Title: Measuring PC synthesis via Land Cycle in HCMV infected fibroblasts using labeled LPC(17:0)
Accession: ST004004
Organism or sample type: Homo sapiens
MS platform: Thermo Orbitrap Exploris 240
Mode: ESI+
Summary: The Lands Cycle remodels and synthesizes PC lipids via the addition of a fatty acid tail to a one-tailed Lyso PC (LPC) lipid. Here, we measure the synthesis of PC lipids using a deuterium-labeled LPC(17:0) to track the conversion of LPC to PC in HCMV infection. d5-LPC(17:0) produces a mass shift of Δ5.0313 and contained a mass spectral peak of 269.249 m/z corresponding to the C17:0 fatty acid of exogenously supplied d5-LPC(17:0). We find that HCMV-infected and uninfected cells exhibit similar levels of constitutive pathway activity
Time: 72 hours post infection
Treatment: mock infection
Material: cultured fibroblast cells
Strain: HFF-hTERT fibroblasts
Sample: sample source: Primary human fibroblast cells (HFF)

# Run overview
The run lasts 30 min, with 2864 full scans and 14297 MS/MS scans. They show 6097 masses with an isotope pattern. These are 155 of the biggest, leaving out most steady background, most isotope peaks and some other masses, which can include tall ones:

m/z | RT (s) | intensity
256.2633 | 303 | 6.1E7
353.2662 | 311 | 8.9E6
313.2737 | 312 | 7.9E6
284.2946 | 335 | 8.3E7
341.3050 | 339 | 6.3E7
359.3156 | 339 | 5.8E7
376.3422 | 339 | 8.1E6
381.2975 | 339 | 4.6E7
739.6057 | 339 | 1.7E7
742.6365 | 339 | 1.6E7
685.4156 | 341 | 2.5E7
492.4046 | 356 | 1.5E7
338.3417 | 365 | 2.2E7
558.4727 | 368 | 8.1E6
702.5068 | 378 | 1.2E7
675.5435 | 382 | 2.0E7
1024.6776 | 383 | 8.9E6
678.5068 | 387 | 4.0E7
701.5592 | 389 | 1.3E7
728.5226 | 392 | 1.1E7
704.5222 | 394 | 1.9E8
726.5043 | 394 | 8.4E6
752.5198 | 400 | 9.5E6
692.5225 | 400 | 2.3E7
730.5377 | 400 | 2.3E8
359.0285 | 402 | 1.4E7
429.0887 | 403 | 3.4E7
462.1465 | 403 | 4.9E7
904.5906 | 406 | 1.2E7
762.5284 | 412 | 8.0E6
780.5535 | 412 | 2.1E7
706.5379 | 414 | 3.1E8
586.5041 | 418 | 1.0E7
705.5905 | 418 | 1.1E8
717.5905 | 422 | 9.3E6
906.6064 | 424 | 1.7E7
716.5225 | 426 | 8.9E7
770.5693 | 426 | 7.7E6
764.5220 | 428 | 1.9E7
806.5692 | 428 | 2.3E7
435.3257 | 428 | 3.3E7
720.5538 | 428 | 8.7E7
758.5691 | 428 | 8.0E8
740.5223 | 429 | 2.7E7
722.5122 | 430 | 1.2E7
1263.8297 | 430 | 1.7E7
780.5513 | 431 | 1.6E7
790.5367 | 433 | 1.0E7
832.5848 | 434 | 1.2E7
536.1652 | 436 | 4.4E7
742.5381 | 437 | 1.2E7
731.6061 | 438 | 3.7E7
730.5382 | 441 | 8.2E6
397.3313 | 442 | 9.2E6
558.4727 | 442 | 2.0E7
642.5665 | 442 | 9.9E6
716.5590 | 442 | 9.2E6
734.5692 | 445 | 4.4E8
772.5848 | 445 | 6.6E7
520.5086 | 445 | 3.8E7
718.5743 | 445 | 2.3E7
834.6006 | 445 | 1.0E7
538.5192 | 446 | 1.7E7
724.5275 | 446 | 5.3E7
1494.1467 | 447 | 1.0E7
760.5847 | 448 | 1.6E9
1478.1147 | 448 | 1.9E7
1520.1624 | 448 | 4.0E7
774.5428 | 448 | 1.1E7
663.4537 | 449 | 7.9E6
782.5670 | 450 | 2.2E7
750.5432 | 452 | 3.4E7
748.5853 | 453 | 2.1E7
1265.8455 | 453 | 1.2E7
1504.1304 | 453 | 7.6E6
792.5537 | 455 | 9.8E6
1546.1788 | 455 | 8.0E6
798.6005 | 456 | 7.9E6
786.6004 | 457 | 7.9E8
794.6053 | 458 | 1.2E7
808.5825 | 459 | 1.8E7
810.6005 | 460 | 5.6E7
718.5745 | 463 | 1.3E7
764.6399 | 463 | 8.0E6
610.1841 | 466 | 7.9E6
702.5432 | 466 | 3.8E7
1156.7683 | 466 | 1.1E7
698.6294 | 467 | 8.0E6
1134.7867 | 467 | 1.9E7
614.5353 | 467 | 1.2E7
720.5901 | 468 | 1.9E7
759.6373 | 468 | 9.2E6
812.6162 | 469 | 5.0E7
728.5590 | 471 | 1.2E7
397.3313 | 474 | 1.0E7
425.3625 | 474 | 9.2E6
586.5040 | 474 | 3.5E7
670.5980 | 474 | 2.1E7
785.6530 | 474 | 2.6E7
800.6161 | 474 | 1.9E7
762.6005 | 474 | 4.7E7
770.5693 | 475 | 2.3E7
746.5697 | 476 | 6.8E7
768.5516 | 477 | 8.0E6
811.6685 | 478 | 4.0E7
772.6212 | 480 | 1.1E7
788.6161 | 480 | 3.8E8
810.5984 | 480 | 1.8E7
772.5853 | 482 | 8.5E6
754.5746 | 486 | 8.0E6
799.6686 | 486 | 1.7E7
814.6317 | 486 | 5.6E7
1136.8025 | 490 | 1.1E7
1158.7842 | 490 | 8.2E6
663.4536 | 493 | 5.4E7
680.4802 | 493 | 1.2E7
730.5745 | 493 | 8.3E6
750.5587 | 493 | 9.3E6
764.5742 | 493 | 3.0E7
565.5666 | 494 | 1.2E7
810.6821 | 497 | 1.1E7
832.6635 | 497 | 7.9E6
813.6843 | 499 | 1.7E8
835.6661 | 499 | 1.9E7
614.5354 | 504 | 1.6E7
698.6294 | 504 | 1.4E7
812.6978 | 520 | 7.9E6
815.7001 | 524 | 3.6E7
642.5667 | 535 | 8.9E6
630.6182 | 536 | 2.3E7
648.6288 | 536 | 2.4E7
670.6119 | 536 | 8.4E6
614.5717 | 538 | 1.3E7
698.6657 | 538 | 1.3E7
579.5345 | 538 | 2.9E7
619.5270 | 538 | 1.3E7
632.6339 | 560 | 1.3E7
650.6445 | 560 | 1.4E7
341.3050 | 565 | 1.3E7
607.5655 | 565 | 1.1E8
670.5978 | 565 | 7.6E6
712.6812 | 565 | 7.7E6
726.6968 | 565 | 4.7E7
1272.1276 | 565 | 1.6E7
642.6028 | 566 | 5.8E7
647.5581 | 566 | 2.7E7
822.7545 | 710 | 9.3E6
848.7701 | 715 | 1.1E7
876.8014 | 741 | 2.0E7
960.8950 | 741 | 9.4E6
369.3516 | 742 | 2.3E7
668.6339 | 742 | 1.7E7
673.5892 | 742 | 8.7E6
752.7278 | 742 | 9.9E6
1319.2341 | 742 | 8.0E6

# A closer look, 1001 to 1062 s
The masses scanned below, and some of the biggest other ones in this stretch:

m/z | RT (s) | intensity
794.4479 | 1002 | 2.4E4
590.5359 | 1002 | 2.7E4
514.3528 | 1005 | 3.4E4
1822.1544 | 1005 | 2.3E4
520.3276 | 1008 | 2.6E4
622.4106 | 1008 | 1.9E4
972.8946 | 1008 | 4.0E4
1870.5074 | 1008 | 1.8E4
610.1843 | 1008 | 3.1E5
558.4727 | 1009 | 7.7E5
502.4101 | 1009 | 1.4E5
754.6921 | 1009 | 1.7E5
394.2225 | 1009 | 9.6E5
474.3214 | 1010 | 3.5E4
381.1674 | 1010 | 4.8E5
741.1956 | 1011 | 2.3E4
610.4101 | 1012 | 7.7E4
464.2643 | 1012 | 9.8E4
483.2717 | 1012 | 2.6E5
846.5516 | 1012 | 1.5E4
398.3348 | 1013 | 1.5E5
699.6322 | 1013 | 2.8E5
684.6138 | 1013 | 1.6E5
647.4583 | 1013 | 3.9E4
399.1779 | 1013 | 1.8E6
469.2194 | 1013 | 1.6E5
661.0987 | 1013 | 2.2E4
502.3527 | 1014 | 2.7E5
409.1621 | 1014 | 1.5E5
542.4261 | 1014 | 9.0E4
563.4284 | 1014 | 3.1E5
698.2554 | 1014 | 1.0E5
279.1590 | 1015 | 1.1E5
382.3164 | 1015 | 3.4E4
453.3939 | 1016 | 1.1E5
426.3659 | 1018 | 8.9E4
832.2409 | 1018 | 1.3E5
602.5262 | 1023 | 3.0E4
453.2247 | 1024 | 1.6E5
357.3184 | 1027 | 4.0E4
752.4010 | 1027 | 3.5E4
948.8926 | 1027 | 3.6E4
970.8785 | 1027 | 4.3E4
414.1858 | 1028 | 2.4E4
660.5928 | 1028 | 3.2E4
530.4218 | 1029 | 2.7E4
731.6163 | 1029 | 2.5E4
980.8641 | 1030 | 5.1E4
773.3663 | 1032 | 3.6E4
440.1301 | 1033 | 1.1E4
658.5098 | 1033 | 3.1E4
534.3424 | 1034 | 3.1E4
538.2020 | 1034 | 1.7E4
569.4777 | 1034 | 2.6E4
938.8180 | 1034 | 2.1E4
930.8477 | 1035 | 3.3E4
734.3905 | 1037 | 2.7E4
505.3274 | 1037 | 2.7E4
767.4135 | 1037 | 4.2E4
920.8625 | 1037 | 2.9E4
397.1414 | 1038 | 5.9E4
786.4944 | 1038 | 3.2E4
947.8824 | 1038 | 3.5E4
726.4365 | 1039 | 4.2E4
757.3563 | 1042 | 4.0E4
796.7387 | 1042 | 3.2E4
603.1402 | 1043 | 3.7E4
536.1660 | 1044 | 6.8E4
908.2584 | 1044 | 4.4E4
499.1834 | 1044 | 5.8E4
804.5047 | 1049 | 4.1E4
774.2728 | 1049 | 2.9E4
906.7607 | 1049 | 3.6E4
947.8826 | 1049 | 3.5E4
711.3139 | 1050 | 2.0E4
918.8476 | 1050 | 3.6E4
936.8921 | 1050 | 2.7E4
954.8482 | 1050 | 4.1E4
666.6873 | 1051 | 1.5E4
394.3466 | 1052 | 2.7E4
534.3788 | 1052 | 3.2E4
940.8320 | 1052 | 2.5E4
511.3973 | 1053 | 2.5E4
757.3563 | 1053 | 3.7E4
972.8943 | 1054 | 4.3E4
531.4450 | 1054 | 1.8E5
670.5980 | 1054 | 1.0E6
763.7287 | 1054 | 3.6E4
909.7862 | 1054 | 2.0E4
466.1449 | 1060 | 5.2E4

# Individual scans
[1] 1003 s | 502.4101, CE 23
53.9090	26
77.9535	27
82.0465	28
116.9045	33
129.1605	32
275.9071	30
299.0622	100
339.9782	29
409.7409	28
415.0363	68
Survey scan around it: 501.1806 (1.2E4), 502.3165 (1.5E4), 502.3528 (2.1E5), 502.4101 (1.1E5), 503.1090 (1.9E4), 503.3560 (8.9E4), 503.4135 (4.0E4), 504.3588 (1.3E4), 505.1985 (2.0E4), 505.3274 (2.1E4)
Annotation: Likely siloxane background ion. This scan alone may not settle the call. Estimated probability 0.93. The spectrum may be mixed.

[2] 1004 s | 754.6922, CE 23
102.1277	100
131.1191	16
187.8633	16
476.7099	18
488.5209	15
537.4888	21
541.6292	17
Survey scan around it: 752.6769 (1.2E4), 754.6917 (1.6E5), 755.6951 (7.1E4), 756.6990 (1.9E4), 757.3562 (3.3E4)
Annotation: Tentative composition C46H92NO6+. Estimated probability 0.84.
Peak assignments: 537.4888: C34H65O4+

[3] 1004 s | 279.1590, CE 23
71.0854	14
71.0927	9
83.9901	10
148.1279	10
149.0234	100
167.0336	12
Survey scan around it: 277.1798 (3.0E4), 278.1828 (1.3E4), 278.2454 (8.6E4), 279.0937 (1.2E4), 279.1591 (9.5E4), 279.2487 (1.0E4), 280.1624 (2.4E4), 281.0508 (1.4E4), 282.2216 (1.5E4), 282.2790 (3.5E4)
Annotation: Tentatively MEHP, CCCCC(CC)COC(=O)c1ccccc1C(=O)O or a related isomer (C16H22O4, [M+H]+). Estimated probability 0.65.
Possible structures for C16H22O4 [M+H]+ (probability): MEHP, CCCCC(CC)COC(=O)c1ccccc1C(=O)O: 0.32 | Octyl hydrogen phthalate, CCCCCCCCOC(=O)c1ccccc1C(=O)O: 0.04 | not listed: 0.64
Peak assignments: 167.0336: C8H7O4+ (loss of C8H16) | 149.0234: C8H5O3+ (loss of C8H18O) | 71.0854: C5H11+

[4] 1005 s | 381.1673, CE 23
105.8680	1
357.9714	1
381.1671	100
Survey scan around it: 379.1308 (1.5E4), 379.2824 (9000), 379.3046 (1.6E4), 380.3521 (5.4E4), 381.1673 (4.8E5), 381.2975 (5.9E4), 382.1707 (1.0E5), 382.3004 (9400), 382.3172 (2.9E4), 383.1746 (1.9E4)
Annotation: Tentative composition C21H26NaO5+. This ion alone may not settle the call.

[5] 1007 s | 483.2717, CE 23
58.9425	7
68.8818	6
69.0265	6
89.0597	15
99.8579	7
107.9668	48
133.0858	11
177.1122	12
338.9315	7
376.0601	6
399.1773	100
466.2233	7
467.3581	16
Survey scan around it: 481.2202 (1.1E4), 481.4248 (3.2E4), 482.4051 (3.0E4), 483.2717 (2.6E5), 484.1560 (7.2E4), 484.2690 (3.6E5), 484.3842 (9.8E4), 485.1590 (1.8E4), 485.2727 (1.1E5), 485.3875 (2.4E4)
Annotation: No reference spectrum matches. Formula: undetermined.

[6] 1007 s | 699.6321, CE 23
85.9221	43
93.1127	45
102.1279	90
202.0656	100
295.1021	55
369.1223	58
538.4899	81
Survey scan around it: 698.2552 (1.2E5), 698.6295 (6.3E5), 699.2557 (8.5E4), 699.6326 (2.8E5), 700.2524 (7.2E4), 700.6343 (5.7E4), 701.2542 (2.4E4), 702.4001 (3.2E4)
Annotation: Composition C42H84NO6+; not identified further. The selected precursor is its M+1 isotope peak.

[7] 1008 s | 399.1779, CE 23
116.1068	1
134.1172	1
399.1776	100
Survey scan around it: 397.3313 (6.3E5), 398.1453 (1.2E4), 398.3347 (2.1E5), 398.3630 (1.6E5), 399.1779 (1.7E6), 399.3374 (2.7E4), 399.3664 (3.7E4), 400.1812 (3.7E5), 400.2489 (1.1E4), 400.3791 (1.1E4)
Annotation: Tentative composition C21H28NaO6+. This ion alone may not settle the call.

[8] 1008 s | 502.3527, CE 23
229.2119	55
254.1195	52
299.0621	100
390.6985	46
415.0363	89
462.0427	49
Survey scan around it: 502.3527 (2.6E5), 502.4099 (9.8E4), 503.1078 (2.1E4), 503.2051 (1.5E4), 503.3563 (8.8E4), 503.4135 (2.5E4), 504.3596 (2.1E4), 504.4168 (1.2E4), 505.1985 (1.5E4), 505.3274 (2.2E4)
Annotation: Likely siloxane background ion. This scan alone may not settle the call. Estimated probability 0.93.

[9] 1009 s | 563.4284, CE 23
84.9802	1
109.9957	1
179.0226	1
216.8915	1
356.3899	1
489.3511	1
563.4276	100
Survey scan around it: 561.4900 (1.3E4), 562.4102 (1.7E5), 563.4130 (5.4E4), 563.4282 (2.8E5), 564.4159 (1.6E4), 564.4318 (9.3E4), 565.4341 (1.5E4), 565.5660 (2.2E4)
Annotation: Tentative composition C32H60NaO6+. This scan alone may not settle the call.

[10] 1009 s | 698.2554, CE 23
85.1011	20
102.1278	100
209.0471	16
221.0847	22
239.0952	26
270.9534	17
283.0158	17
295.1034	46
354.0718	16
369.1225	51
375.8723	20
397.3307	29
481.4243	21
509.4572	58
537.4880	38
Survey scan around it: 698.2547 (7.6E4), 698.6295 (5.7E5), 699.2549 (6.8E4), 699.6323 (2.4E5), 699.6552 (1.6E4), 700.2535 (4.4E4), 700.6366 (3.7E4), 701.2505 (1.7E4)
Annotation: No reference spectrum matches. Formula: undetermined. The spectrum may be mixed.

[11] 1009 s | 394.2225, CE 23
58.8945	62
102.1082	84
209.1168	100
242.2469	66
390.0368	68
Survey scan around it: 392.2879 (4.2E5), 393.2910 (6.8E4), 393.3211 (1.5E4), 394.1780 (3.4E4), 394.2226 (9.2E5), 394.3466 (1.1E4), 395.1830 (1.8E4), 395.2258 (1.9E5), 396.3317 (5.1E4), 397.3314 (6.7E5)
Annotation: Tentative composition C21H32NO6+. This scan alone may not settle the call.

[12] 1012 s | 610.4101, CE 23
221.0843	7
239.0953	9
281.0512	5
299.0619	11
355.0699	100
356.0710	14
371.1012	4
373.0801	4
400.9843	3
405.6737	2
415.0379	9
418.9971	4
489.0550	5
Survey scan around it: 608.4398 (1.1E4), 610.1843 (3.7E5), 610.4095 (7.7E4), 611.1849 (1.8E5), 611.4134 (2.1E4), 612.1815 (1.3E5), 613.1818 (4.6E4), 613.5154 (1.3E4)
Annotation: Likely siloxane background ion. Estimated probability 0.95. The spectrum may be mixed.

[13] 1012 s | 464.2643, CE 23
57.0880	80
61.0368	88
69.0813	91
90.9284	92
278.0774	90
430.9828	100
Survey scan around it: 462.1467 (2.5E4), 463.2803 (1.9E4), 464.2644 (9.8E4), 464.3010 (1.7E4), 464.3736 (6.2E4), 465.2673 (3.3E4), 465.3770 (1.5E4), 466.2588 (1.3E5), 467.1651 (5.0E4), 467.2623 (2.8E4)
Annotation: Tentative composition C25H38NO7+. This ion alone may not settle the call. Much of the strong signal is not assigned to this ion.

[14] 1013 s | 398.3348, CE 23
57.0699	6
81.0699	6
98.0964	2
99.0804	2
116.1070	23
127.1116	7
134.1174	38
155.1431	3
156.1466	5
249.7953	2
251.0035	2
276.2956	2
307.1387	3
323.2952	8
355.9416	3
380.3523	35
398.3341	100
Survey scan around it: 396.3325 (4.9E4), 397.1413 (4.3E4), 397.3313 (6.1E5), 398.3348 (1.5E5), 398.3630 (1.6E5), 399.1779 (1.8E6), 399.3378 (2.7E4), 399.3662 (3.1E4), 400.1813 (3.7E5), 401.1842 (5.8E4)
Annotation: Composition C24H45O4+; not identified further. The selected precursor is its M+1 isotope peak. The spectrum may be mixed.

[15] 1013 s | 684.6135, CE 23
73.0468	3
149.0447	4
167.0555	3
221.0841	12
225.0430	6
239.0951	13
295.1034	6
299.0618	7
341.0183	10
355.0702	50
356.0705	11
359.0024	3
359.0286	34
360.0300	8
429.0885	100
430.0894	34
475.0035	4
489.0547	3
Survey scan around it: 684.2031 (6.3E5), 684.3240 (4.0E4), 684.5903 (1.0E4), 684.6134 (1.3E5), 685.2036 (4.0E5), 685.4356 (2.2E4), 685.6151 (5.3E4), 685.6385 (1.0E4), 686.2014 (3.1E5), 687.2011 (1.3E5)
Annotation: Likely siloxane background ion. Estimated probability 0.95. The spectrum may be mixed.

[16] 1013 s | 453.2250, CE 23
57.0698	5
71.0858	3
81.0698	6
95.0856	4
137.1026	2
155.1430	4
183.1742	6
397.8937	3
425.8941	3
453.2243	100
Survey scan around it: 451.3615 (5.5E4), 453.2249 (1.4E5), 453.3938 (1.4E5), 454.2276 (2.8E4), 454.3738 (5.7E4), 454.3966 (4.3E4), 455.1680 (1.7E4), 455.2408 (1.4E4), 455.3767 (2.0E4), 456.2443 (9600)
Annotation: Tentative composition C25H34NaO6+. This scan alone may not settle the call. Estimated probability 0.70. The spectrum may be mixed.
Peak assignments: 453.2243: C25H34NaO6+ precursor | 183.1742: C12H23O+ | 155.1430: C10H19O+ | 95.0856: C7H11+ | 81.0698: C6H9+ | 71.0858: C5H11+ | 57.0698: C4H9+

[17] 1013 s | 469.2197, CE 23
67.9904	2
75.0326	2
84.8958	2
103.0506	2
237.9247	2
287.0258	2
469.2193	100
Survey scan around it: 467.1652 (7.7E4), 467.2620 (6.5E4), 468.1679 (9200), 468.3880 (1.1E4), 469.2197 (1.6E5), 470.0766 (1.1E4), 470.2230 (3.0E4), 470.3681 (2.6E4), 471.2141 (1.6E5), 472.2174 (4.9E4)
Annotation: Tentative composition C25H34NaO7+. This scan alone may not settle the call.

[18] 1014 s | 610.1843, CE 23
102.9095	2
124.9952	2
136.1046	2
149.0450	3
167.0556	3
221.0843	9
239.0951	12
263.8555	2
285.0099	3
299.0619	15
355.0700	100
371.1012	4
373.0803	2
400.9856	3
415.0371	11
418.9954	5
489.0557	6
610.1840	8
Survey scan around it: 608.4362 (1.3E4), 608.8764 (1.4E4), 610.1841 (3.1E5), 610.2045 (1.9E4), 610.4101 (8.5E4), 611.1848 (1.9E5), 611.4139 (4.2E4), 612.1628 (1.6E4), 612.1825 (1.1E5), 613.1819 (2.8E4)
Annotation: Likely siloxane background ion. Estimated probability 0.95.

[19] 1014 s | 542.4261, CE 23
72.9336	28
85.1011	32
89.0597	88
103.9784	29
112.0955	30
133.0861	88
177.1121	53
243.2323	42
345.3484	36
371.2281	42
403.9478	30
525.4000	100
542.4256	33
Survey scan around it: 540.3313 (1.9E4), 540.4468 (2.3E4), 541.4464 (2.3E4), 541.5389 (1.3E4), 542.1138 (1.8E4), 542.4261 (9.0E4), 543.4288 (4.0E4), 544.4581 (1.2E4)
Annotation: Tentatively CCCCCCCCCCCOCCOCCOCCOCCOCCOCCOCCOCCO or a related isomer (C27H56O9, [M+NH4]+). Estimated probability 0.50.
Possible structures for C27H56O9 [M+NH4]+ (probability): CCCCCCCCCCCOCCOCCOCCOCCOCCOCCOCCOCCO: 0.47 | not listed: 0.53
Peak assignments: 542.4256: C27H60NO9+ precursor | 525.4000: C27H57O9+ (loss of NH3) | 371.2281: C16H35O9+ (loss of C11H25N) | 243.2323: C15H31O2+ | 177.1121: C8H17O4+ | 133.0861: C6H13O3+ | 89.0597: C4H9O2+ | 85.1011: C6H13+

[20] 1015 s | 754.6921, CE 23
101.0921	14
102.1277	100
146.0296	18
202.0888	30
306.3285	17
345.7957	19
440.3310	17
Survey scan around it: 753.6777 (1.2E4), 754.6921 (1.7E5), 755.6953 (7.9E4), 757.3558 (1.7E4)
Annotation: Tentative composition C46H92NO6+. Estimated probability 0.68.

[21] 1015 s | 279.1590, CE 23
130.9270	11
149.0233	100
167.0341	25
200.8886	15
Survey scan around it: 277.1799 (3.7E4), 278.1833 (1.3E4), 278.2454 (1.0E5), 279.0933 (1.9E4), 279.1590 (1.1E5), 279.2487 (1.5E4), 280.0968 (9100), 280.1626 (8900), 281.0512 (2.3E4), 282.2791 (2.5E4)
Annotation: Ion C16H23O4+, likely [M+H]+ of C16H22O4; structure open. Estimated probability 0.78.
Peak assignments: 167.0341: C8H7O4+ (loss of C8H16) | 149.0233: C8H5O3+ (loss of C8H18O)

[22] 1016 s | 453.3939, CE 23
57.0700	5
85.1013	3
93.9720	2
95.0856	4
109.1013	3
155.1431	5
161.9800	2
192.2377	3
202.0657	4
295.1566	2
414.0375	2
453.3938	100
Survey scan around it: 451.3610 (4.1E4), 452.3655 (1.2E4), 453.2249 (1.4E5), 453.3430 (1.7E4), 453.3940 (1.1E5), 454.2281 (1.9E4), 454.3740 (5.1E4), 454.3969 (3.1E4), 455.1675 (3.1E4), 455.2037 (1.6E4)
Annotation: Tentative composition C28H53O4+. Estimated probability 0.70. The spectrum may be mixed.
Possible structures for C28H52O4 [M+H]+ (probability): [1-(decanoyloxymethyl)cyclohexyl]methyl decanoate, CCCCCCCCCC(=O)OCC1(COC(=O)CCCCCCCCC)CCCCC1: 0.20 | (3-decanoyloxy-2,2,4,4-tetramethylcyclobutyl) decanoate, CCCCCCCCCC(=O)OC1C(C)(C)C(OC(=O)CCCCCCCCC)C1(C)C: 0.03 | not listed: 0.77
Peak assignments: 453.3938: C28H53O4+ precursor | 155.1431: C10H19O+ | 109.1013: C8H13+ | 95.0856: C7H11+ | 85.1013: C6H13+ | 57.0700: C4H9+

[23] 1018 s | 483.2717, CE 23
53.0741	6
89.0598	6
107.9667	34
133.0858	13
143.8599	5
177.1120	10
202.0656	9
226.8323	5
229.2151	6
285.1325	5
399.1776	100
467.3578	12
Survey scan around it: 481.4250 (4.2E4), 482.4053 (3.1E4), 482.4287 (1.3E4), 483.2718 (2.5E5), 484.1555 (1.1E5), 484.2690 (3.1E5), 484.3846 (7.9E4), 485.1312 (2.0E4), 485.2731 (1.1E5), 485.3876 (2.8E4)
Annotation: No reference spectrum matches. Formula: undetermined.

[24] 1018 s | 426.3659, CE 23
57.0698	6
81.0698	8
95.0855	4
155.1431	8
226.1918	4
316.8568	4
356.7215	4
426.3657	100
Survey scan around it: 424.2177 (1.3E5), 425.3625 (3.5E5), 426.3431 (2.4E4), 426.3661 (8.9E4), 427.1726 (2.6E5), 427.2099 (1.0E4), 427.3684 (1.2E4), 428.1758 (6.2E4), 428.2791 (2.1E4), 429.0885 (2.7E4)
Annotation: Composition C26H49O4+; not identified further. The selected precursor is its M+1 isotope peak. Estimated probability 0.98.

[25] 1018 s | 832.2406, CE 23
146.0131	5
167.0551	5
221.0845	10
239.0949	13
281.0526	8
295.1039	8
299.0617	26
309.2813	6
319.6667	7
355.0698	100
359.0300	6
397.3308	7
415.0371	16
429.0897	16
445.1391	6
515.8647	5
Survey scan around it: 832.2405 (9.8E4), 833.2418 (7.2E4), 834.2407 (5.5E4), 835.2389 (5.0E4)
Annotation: Likely siloxane background ion. Estimated probability 0.95.

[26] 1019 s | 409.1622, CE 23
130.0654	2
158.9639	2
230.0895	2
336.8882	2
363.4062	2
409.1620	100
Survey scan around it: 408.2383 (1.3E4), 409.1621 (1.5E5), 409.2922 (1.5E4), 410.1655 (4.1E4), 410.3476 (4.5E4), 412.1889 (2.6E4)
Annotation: Tentative composition C22H26NaO6+. This ion alone may not settle the call.

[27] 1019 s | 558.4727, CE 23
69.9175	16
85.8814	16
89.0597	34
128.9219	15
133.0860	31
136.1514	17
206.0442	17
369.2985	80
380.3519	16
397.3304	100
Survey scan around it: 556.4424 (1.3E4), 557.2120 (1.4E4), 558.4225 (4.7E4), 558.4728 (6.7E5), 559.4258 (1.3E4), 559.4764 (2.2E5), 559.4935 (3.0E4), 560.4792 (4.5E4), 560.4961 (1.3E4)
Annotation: Tentative composition C32H64NO6+.
Peak assignments: 397.3304: C24H45O4+ (loss of C8H19NO2) | 380.3519: C24H46NO2+ (loss of C8H18O4)

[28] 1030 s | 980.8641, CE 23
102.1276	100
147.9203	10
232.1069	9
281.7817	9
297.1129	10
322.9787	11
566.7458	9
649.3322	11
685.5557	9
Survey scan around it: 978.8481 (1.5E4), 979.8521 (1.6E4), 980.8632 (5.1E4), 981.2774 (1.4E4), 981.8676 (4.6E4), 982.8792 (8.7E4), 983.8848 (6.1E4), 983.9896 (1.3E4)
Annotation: Tentative composition C63H114NO6+. Estimated probability 0.74.
Peak assignments: 297.1129: C18H17O4+

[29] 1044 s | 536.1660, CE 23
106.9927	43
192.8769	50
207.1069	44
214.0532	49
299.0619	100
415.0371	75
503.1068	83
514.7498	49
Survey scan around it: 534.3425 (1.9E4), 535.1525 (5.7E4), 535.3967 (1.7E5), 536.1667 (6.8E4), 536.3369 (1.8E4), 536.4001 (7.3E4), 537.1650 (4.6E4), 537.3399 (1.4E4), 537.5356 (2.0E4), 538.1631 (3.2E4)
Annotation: Likely siloxane background ion. This scan alone may not settle the call. Estimated probability 0.93. The spectrum may be mixed.

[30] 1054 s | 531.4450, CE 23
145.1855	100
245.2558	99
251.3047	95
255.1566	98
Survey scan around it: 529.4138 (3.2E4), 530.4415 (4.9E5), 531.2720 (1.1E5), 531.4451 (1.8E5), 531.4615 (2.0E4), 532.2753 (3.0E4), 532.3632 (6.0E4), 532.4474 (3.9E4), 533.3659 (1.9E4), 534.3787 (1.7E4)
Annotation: Tentative composition C30H60NO6+. The selected precursor is its M+1 isotope peak.

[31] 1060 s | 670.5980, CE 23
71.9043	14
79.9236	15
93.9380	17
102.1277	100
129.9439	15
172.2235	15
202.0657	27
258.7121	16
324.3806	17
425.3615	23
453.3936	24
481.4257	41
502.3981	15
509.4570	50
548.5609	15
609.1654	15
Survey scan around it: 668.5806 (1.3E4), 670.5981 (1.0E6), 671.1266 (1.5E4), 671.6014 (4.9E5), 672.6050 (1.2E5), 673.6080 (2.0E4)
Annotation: Composition C40H80NO6+; not identified further. This scan alone may not settle the call. Estimated probability 0.97.
Peak assignments: 509.4570: C32H61O4+ (loss of C8H19NO2) | 481.4257: C30H57O4+ (loss of C10H23NO2) | 453.3936: C28H53O4+ | 425.3615: C26H49O4+

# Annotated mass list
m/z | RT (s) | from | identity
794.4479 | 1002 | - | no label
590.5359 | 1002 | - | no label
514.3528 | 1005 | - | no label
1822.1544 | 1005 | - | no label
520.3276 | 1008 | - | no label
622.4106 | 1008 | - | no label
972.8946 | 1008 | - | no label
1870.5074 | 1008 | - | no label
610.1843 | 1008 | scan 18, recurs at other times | probably a siloxane background ion (perhaps background, or a peak's tail)
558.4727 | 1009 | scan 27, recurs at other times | tentatively C32H64NO6+ (perhaps background, or a peak's tail)
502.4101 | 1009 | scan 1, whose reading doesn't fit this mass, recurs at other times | no label (perhaps background, or a peak's tail)
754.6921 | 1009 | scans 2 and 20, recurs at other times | tentatively C46H92NO6+ (perhaps background, or a peak's tail)
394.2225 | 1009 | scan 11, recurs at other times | tentatively C21H32NO6+ (perhaps background, or a peak's tail)
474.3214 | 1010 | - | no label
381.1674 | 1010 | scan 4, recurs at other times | tentatively C21H26NaO5+ (perhaps background, or a peak's tail)
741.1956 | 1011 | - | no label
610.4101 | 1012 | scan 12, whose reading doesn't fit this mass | no label
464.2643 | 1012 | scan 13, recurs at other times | tentatively C25H38NO7+ (the spectrum may be mixed) (perhaps background, or a peak's tail)
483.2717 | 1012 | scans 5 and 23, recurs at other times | no label (perhaps background, or a peak's tail)
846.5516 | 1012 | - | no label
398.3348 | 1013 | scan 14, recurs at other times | perhaps an isotope peak of C24H45O4+ (perhaps background, or a peak's tail)
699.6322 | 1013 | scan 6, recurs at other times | perhaps an isotope peak of C42H84NO6+ (perhaps background, or a peak's tail)
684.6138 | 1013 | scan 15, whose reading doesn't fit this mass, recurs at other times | no label (perhaps background, or a peak's tail)
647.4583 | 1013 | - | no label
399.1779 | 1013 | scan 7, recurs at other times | tentatively C21H28NaO6+ (perhaps background, or a peak's tail)
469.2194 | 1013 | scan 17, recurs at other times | tentatively C25H34NaO7+ (perhaps background, or a peak's tail)
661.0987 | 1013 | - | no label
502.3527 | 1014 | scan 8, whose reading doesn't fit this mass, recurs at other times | no label (perhaps background, or a peak's tail)
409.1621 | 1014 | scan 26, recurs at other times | tentatively C22H26NaO6+ (perhaps background, or a peak's tail)
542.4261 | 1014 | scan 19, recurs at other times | tentatively CCCCCCCCCCCOCCOCCOCCOCCOCCOCCOCCOCCO or an isomer, C27H56O9 [M+NH4]+, usually a lab contaminant (perhaps background, or a peak's tail)
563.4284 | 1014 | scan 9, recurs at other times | tentatively C32H60NaO6+ (perhaps background, or a peak's tail)
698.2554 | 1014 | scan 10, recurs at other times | no label (perhaps background, or a peak's tail)
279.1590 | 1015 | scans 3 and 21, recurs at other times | tentatively MEHP or an isomer, C16H22O4 [M+H]+, usually a lab contaminant (perhaps background, or a peak's tail)
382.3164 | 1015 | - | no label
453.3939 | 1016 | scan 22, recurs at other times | tentatively C28H53O4+ (the spectrum may be mixed) (perhaps background, or a peak's tail)
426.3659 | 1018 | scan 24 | perhaps an isotope peak of C26H49O4+
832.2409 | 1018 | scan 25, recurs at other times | probably a siloxane background ion (perhaps background, or a peak's tail)
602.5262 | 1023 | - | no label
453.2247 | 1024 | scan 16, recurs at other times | tentatively C25H34NaO6+ (the spectrum may be mixed) (perhaps background, or a peak's tail)
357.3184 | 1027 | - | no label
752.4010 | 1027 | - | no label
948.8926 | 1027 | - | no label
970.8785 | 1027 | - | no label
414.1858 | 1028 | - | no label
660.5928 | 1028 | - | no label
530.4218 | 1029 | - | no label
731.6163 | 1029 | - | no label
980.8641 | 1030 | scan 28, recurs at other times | tentatively C63H114NO6+ (perhaps background, or a peak's tail)
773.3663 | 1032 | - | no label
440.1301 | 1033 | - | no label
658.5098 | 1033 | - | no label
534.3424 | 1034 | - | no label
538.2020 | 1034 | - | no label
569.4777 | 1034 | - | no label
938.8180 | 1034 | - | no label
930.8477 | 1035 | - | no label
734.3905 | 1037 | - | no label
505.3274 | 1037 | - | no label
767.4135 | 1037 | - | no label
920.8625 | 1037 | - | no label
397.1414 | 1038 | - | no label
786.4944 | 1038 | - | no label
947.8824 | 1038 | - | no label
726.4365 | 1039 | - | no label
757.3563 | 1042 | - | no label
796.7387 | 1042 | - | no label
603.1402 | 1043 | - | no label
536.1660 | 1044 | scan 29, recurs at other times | probably a siloxane background ion (perhaps background, or a peak's tail)
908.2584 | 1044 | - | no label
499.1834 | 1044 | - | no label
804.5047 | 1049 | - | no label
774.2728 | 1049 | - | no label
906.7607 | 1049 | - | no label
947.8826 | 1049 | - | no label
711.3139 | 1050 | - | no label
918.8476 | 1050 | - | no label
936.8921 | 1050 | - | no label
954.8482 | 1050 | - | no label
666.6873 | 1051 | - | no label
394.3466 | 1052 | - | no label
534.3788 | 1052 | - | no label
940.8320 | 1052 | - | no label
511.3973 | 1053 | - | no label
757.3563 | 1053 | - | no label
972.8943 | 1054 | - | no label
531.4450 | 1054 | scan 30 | perhaps an isotope peak of C30H60NO6+
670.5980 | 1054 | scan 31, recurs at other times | probably C40H80NO6+ (perhaps background, or a peak's tail)
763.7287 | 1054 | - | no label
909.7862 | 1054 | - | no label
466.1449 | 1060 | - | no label